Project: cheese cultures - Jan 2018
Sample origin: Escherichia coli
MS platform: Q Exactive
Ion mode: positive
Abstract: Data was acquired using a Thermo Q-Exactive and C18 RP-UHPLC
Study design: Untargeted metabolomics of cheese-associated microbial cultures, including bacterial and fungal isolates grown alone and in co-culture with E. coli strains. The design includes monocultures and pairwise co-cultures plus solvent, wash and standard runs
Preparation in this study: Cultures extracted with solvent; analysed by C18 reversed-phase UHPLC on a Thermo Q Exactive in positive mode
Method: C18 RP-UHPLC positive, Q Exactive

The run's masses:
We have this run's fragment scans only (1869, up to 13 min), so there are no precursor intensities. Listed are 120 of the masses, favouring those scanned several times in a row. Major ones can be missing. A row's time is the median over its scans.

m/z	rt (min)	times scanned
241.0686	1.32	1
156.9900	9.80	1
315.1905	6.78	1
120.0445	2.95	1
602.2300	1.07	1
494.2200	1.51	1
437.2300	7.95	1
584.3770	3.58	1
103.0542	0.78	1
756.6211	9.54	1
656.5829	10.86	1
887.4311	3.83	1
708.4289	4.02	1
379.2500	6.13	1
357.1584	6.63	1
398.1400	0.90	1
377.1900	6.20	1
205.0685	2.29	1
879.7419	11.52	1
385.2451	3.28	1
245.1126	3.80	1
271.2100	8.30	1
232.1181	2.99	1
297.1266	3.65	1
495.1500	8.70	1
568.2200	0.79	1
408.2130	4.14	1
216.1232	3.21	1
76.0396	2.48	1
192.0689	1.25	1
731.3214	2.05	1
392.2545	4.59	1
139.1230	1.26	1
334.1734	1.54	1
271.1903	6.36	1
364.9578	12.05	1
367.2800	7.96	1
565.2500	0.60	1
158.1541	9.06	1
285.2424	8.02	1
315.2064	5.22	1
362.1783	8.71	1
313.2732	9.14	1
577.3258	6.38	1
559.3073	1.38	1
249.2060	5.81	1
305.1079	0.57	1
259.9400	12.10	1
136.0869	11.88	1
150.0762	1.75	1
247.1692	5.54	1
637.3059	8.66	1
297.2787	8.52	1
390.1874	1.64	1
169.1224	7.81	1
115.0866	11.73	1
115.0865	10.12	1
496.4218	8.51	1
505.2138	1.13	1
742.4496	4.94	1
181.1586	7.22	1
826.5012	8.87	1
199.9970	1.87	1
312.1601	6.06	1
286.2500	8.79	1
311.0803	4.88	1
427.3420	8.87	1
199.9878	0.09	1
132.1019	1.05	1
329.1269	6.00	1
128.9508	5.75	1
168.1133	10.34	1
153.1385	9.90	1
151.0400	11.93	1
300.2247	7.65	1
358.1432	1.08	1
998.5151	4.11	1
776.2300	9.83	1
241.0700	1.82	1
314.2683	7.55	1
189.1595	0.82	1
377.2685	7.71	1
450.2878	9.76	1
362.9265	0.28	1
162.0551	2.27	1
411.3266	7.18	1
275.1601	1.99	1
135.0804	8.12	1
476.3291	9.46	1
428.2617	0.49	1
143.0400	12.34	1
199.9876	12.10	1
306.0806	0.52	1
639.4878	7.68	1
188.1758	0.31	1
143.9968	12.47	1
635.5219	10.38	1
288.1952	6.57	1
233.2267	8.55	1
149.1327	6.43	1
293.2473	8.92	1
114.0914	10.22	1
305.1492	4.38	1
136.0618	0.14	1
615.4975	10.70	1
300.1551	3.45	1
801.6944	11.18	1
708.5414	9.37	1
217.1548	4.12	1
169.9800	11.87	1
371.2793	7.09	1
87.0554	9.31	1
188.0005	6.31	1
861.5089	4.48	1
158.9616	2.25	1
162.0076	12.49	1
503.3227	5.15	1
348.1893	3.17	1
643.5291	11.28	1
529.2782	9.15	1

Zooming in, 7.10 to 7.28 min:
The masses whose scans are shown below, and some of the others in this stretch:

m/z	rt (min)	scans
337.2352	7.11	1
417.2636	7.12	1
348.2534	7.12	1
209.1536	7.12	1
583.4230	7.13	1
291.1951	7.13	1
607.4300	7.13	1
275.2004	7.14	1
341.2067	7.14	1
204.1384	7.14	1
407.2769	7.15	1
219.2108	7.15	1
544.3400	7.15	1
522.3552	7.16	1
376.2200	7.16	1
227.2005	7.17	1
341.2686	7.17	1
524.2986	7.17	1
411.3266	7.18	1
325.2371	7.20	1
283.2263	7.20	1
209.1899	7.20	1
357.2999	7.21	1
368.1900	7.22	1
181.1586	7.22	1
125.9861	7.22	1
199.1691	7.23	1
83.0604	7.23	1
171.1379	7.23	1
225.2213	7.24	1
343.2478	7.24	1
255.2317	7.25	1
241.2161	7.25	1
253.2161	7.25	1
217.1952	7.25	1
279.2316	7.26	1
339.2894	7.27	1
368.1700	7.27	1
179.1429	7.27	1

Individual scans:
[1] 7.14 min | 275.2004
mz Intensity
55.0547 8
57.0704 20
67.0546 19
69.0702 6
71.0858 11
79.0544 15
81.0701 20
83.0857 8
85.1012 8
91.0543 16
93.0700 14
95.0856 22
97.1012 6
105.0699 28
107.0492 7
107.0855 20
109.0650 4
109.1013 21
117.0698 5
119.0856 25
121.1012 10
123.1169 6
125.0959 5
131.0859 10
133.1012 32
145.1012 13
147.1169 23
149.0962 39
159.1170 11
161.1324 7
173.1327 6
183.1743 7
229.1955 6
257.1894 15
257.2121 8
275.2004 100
Ion formula C18H27O2+; adduct and structure open. Likely class: Fatty Acyls.
Peak formulas, by exact mass: 55.0547: C4H7+ | 57.0704: C4H9+ | 67.0546: C5H7+ | 69.0702: C5H9+ | 71.0858: C5H11+ | 79.0544: C6H7+ | 81.0701: C6H9+ | 83.0857: C6H11+ | 85.1012: C6H13+ | 91.0543: C7H7+ | 93.0700: C7H9+ | 95.0856: C7H11+ | 97.1012: C7H13+ | 105.0699: C8H9+ | 107.0492: C7H7O+ | 107.0855: C8H11+ | 109.0650: C7H9O+ | 109.1013: C8H13+ | 117.0698: C9H9+ | 119.0856: C9H11+ | 121.1012: C9H13+ | 123.1169: C9H15+ | 125.0959: C8H13O+ | 131.0859: C10H11+ | 133.1012: C10H13+ | 145.1012: C11H13+ | 147.1169: C11H15+ | 149.0962: C10H13O+ | 159.1170: C12H15+ | 161.1324: C12H17+ | 173.1327: C13H17+ | 183.1743: C12H23O+ (loss of C6H4O) | 229.1955: C17H25+ (loss of CH2O2) | 257.1894: C18H25O+ (loss of H2O) | 275.2004: C18H27O2+ precursor

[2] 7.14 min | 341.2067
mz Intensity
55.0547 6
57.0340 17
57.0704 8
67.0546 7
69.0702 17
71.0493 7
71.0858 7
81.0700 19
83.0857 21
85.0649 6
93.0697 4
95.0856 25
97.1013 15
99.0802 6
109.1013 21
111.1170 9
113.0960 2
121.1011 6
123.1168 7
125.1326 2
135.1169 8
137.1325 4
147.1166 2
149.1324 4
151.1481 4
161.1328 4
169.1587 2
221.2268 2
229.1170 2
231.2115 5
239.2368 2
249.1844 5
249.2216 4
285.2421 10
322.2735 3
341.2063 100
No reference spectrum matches. Formula: undetermined. Low-mass fragments fit 169.1587 C11H21O+, 161.1328 C12H17+, 151.1481 C11H19+, 149.1324 C11H17+, 147.1166 C11H15+, 137.1325 C10H17+, 135.1169 C10H15+, 125.1326 C9H17+, 123.1168 C9H15+, 121.1011 C9H13+, 113.0960 C7H13O+, 111.1170 C8H15+, 109.1013 C8H13+, 99.0802 C6H11O+, 97.1013 C7H13+, 95.0856 C7H11+, 93.0697 C7H9+, 85.0649 C5H9O+, 83.0857 C6H11+, 81.0700 C6H9+, 71.0858 C5H11+, 71.0493 C4H7O+, 69.0702 C5H9+, 67.0546 C5H7+, 57.0704 C4H9+, 57.0340 C3H5O+, 55.0547 C4H7+.

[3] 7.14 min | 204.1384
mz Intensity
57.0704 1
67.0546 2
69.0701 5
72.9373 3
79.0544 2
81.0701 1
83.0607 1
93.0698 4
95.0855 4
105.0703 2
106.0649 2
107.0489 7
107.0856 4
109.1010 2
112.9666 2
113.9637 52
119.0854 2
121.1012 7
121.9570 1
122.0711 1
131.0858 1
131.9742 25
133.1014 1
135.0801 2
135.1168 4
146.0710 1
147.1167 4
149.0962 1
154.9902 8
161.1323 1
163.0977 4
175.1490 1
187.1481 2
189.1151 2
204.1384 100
Tentative composition C13H18NO+.

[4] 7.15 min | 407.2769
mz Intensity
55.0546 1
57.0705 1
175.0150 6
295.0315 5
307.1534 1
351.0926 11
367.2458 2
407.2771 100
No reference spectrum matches. Formula: undetermined. Low-mass fragments fit 57.0705 C4H9+, 55.0546 C4H7+.

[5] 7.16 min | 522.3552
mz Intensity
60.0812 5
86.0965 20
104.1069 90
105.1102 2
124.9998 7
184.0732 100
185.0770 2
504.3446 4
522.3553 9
Lipid: LPC 18:1 (C26H52NO7P, [M+H]+).
Peak formulas, by exact mass: 60.0812: C3H10N+ | 86.0965: C5H12N+ | 104.1069: C5H14NO+ | 124.9998: C2H6O4P+ | 184.0732: C5H15NO4P+ | 522.3553: C26H53NO7P+ precursor

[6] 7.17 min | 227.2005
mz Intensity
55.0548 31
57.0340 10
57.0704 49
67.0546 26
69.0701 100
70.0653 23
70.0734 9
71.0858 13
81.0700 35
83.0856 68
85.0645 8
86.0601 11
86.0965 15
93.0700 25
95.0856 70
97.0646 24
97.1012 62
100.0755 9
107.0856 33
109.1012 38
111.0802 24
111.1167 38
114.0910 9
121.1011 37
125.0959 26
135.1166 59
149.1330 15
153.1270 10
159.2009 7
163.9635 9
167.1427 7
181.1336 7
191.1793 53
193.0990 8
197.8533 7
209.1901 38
Lipid FA 14:1 (C14H26O2, [M+H]+), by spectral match.
Peak formulas, by exact mass: 55.0548: C4H7+ | 57.0340: C3H5O+ | 57.0704: C4H9+ | 67.0546: C5H7+ | 69.0701: C5H9+ | 71.0858: C5H11+ | 81.0700: C6H9+ | 83.0856: C6H11+ | 85.0645: C5H9O+ | 93.0700: C7H9+ | 95.0856: C7H11+ | 97.0646: C6H9O+ | 97.1012: C7H13+ | 107.0856: C8H11+ | 109.1012: C8H13+ | 111.0802: C7H11O+ | 111.1167: C8H15+ | 121.1011: C9H13+ | 125.0959: C8H13O+ | 149.1330: C11H17+ | 153.1270: C10H17O+ (loss of C4H10O) | 191.1793: C14H23+ (loss of 2 H2O) | 209.1901: C14H25O+ (loss of H2O)

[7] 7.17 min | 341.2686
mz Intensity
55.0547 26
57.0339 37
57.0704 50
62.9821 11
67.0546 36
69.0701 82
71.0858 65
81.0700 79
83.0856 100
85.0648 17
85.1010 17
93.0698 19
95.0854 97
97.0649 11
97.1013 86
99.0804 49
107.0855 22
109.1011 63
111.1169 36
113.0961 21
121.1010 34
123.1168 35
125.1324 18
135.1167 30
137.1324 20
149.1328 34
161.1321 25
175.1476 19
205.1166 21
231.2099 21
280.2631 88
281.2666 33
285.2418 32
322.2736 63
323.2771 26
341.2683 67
Ion formula C20H37O4+; adduct and structure open.
Peak formulas, by exact mass: 55.0547: C4H7+ | 57.0339: C3H5O+ | 57.0704: C4H9+ | 67.0546: C5H7+ | 69.0701: C5H9+ | 71.0858: C5H11+ | 81.0700: C6H9+ | 83.0856: C6H11+ | 85.0648: C5H9O+ | 85.1010: C6H13+ | 93.0698: C7H9+ | 95.0854: C7H11+ | 97.0649: C6H9O+ | 97.1013: C7H13+ | 99.0804: C6H11O+ | 107.0855: C8H11+ | 109.1011: C8H13+ | 111.1169: C8H15+ | 113.0961: C7H13O+ | 121.1010: C9H13+ | 123.1168: C9H15+ | 125.1324: C9H17+ | 135.1167: C10H15+ | 137.1324: C10H17+ | 149.1328: C11H17+ | 161.1321: C12H17+ | 175.1476: C13H19+ | 231.2099: C17H27+ | 285.2418: C17H33O3+ (loss of C3H4O) | 341.2683: C20H37O4+ precursor

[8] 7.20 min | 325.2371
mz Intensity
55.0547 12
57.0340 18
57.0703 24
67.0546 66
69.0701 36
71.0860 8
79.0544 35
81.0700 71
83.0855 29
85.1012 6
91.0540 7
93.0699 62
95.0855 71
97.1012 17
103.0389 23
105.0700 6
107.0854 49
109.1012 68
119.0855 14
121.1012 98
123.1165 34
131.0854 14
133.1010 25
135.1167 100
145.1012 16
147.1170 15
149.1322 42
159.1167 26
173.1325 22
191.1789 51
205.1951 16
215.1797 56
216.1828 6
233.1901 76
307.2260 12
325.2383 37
Likely the lipid MG 16:3 (C19H32O4, [M+H]+).
Peak formulas, by exact mass: 55.0547: C4H7+ | 57.0340: C3H5O+ | 57.0703: C4H9+ | 67.0546: C5H7+ | 69.0701: C5H9+ | 71.0860: C5H11+ | 79.0544: C6H7+ | 81.0700: C6H9+ | 83.0855: C6H11+ | 85.1012: C6H13+ | 91.0540: C7H7+ | 93.0699: C7H9+ | 95.0855: C7H11+ | 97.1012: C7H13+ | 103.0389: C4H7O3+ | 105.0700: C8H9+ | 107.0854: C8H11+ | 109.1012: C8H13+ | 119.0855: C9H11+ | 121.1012: C9H13+ | 123.1165: C9H15+ | 131.0854: C10H11+ | 133.1010: C10H13+ | 135.1167: C10H15+ | 145.1012: C11H13+ | 147.1170: C11H15+ | 149.1322: C11H17+ | 159.1167: C12H15+ | 173.1325: C13H17+ | 191.1789: C14H23+ | 205.1951: C15H25+ | 215.1797: C16H23+ | 233.1901: C16H25O+ (loss of C3H8O3) | 307.2260: C19H31O3+ (loss of H2O) | 325.2383: C19H33O4+ precursor

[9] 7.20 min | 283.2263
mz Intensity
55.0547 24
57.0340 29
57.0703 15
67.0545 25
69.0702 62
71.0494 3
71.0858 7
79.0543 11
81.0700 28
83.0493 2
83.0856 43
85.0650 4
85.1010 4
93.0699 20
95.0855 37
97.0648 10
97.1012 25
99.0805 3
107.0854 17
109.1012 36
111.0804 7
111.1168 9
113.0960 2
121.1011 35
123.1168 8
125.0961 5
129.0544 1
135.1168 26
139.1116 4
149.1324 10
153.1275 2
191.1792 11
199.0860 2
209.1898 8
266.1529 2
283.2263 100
Ion C17H31O3+, likely [M+H-H2O]+ of C17H32O4; structure open.
Peak formulas, by exact mass: 55.0547: C4H7+ | 57.0340: C3H5O+ | 57.0703: C4H9+ | 67.0545: C5H7+ | 69.0702: C5H9+ | 71.0494: C4H7O+ | 71.0858: C5H11+ | 79.0543: C6H7+ | 81.0700: C6H9+ | 83.0856: C6H11+ | 85.0650: C5H9O+ | 85.1010: C6H13+ | 93.0699: C7H9+ | 95.0855: C7H11+ | 97.0648: C6H9O+ | 97.1012: C7H13+ | 99.0805: C6H11O+ | 107.0854: C8H11+ | 109.1012: C8H13+ | 111.0804: C7H11O+ | 111.1168: C8H15+ | 121.1011: C9H13+ | 123.1168: C9H15+ | 125.0961: C8H13O+ | 135.1168: C10H15+ | 139.1116: C9H15O+ | 149.1324: C11H17+ | 191.1792: C14H23+ (loss of C3H8O3) | 209.1898: C14H25O+ (loss of C3H6O2) | 283.2263: C17H31O3+ precursor

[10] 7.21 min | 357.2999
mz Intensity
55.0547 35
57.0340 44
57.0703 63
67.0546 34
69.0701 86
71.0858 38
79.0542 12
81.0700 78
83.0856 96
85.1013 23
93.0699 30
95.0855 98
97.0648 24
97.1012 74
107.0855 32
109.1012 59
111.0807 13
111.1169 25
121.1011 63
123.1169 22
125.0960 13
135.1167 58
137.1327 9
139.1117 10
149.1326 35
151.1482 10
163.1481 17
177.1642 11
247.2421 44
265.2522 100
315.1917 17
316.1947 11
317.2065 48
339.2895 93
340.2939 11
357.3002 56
MG 18:1, C21H40O4, [M+H]+ (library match). (monoacylglycerol).
Peak formulas, by exact mass: 55.0547: C4H7+ | 57.0340: C3H5O+ | 57.0703: C4H9+ | 67.0546: C5H7+ | 69.0701: C5H9+ | 71.0858: C5H11+ | 79.0542: C6H7+ | 81.0700: C6H9+ | 83.0856: C6H11+ | 85.1013: C6H13+ | 93.0699: C7H9+ | 95.0855: C7H11+ | 97.0648: C6H9O+ | 97.1012: C7H13+ | 107.0855: C8H11+ | 109.1012: C8H13+ | 111.0807: C7H11O+ | 111.1169: C8H15+ | 121.1011: C9H13+ | 123.1169: C9H15+ | 125.0960: C8H13O+ | 135.1167: C10H15+ | 137.1327: C10H17+ | 139.1117: C9H15O+ | 149.1326: C11H17+ | 151.1482: C11H19+ | 163.1481: C12H19+ | 177.1642: C13H21+ | 247.2421: C18H31+ | 265.2522: C18H33O+ (loss of C3H8O3) | 339.2895: C21H39O3+ (loss of H2O) | 357.3002: C21H41O4+ precursor

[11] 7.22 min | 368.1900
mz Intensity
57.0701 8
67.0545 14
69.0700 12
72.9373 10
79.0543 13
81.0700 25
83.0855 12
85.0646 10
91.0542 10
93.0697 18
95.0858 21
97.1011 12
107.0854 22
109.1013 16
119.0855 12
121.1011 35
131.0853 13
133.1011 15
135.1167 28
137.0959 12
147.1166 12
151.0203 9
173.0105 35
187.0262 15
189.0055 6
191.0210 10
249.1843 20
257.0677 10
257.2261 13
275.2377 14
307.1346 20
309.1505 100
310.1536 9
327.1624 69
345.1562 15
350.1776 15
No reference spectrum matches. Formula: undetermined. Low-mass fragments fit 147.1166 C11H15+, 135.1167 C10H15+, 133.1011 C10H13+, 131.0853 C10H11+, 121.1011 C9H13+, 119.0855 C9H11+, 109.1013 C8H13+, 107.0854 C8H11+, 97.1011 C7H13+, 95.0858 C7H11+, 93.0697 C7H9+, 91.0542 C7H7+, 85.0646 C5H9O+, 83.0855 C6H11+, 81.0700 C6H9+, 79.0543 C6H7+, 69.0700 C5H9+, 67.0545 C5H7+, 57.0701 C4H9+.

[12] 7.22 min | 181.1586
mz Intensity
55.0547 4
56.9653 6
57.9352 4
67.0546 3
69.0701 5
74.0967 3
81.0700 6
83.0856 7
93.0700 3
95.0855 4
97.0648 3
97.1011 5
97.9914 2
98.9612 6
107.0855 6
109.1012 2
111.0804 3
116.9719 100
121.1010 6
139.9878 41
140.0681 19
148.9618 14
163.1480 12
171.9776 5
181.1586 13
Ion formula C12H21O+; adduct and structure open. Some main peaks are unassigned, so the spectrum may be mixed.

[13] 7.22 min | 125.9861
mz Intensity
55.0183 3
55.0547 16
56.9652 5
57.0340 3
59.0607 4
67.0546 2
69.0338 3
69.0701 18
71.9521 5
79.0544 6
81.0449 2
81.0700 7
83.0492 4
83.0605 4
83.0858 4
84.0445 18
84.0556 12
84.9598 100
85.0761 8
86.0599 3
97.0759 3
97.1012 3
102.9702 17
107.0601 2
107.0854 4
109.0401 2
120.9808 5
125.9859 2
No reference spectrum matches. Formula: undetermined.

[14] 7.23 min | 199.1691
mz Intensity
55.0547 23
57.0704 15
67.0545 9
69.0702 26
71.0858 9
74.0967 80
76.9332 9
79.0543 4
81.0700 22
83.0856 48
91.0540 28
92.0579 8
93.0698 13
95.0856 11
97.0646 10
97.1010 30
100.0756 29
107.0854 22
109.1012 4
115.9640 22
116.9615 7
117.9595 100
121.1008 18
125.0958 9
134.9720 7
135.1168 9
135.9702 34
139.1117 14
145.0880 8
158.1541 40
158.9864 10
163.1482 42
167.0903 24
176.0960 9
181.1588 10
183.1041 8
Ion formula C12H23O2+; adduct and structure open.
Peak formulas, by exact mass: 55.0547: C4H7+ | 57.0704: C4H9+ | 67.0545: C5H7+ | 69.0702: C5H9+ | 71.0858: C5H11+ | 79.0543: C6H7+ | 81.0700: C6H9+ | 83.0856: C6H11+ | 91.0540: C7H7+ | 93.0698: C7H9+ | 95.0856: C7H11+ | 97.0646: C6H9O+ | 97.1010: C7H13+ | 107.0854: C8H11+ | 109.1012: C8H13+ (loss of C4H10O2) | 121.1008: C9H13+ | 125.0958: C8H13O+ (loss of C4H10O) | 135.1168: C10H15+ | 139.1117: C9H15O+ (loss of C3H8O) | 163.1482: C12H19+ (loss of 2 H2O) | 181.1588: C12H21O+ (loss of H2O)

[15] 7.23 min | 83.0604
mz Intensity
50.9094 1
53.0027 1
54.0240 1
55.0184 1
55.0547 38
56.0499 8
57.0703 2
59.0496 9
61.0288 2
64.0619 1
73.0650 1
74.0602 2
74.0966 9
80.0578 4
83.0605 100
Ion C4H7N2+, likely [M+H]+ of C4H6N2; structure open.

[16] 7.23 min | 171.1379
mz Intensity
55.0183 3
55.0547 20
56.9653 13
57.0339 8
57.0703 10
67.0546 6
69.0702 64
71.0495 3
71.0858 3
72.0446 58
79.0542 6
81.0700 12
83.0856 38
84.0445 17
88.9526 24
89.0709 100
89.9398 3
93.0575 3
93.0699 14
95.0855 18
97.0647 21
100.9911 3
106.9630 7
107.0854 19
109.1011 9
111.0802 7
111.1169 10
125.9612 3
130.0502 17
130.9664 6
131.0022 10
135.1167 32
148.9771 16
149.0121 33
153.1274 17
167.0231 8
Ion C10H19O2+, likely [M+H]+ of C10H18O2; structure open.

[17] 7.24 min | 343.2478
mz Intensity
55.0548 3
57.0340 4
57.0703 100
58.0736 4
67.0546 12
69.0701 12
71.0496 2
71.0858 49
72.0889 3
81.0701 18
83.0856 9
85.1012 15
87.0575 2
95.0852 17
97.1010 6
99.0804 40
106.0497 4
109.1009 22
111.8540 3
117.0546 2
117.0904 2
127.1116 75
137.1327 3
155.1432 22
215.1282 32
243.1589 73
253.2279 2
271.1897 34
Tentative composition C19H35O5+.
Peak formulas, by exact mass: 57.0703: C4H9+ | 67.0546: C5H7+ | 69.0701: C5H9+ | 71.0858: C5H11+ | 81.0701: C6H9+ | 83.0856: C6H11+ | 85.1012: C6H13+ | 95.0852: C7H11+ | 97.1010: C7H13+ | 99.0804: C6H11O+ | 109.1009: C8H13+ | 127.1116: C8H15O+ | 155.1432: C10H19O+ | 215.1282: C11H19O4+ | 243.1589: C13H23O4+ | 271.1897: C15H27O4+ (loss of C4H8O)

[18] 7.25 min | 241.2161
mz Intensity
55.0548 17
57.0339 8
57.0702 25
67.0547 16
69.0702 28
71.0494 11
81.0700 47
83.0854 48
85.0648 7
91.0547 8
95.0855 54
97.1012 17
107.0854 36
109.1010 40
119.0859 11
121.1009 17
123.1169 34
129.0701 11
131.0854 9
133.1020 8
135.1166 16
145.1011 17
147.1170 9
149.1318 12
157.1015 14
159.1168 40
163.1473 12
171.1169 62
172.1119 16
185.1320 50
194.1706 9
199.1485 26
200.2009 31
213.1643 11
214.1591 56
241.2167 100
Tentative composition C15H29O2+.
Peak formulas, by exact mass: 55.0548: C4H7+ | 57.0339: C3H5O+ | 57.0702: C4H9+ | 67.0547: C5H7+ | 69.0702: C5H9+ | 71.0494: C4H7O+ | 81.0700: C6H9+ | 83.0854: C6H11+ | 85.0648: C5H9O+ | 91.0547: C7H7+ | 95.0855: C7H11+ | 97.1012: C7H13+ | 107.0854: C8H11+ | 109.1010: C8H13+ | 119.0859: C9H11+ | 121.1009: C9H13+ | 123.1169: C9H15+ | 163.1473: C12H19+ | 241.2167: C15H29O2+ precursor
Possible structures for C15H28O2 [M+H]+ (probability): CC1CCC2C1CC(C(C)(C)O)CCC2(C)O: 0.04 | CC(C)(O)C1CCC2(C)CCCC(C)(O)C2C1: 0.03 | CC(=CCO)CCC1C(C)(C)CCCC1(C)O: 0.03 | something else: 0.90

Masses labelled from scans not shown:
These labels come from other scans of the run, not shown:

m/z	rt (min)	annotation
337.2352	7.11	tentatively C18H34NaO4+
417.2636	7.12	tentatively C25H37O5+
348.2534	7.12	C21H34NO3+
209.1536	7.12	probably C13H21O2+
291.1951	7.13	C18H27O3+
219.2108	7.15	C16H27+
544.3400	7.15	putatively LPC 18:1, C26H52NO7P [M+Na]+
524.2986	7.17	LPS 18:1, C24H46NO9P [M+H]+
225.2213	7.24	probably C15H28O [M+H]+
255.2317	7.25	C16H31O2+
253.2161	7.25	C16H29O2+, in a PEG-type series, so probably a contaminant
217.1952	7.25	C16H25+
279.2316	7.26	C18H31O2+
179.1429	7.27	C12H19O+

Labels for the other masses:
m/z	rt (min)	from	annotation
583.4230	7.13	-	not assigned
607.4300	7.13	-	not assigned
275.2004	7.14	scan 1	C18H27O2+
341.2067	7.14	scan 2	not assigned
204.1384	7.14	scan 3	tentatively C13H18NO+
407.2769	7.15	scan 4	not assigned
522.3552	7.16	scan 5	LPC 18:1, C26H52NO7P [M+H]+
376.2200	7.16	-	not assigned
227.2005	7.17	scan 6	putatively FA 14:1, C14H26O2 [M+H]+
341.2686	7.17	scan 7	C20H37O4+, in a PEG-type series, so probably a contaminant
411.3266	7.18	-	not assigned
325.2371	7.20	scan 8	likely MG 16:3, C19H32O4 [M+H]+
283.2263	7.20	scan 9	probably C17H32O4 [M+H-H2O]+
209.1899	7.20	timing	probably [M+H-H2O]+ of the molecule that gives 227.2005 (putatively FA 14:1)
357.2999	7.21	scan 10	putatively MG 18:1, C21H40O4 [M+H]+
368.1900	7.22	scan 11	not assigned
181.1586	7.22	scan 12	probably C12H21O+ (the spectrum may be mixed)
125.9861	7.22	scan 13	not assigned
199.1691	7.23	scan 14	C12H23O2+
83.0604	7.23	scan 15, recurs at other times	probably C4H6N2 [M+H]+ (perhaps background, or a peak's tail)
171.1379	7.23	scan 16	probably C10H18O2 [M+H]+
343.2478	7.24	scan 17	tentatively C19H35O5+
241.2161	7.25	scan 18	tentatively C15H29O2+
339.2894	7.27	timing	probably [M+H-H2O]+ of the molecule that gives 357.2999 (putatively MG 18:1)
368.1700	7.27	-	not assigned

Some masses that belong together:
- At 7.17 min, 2 masses probably come from one molecule, putatively FA 14:1 (C14H26O2): 227.2005 [M+H]+ and 209.1899 [M+H-H2O]+.
- At 7.21 min, 2 masses probably come from one molecule, putatively MG 18:1 (C21H40O4): 357.2999 [M+H]+ and 339.2894 [M+H-H2O]+.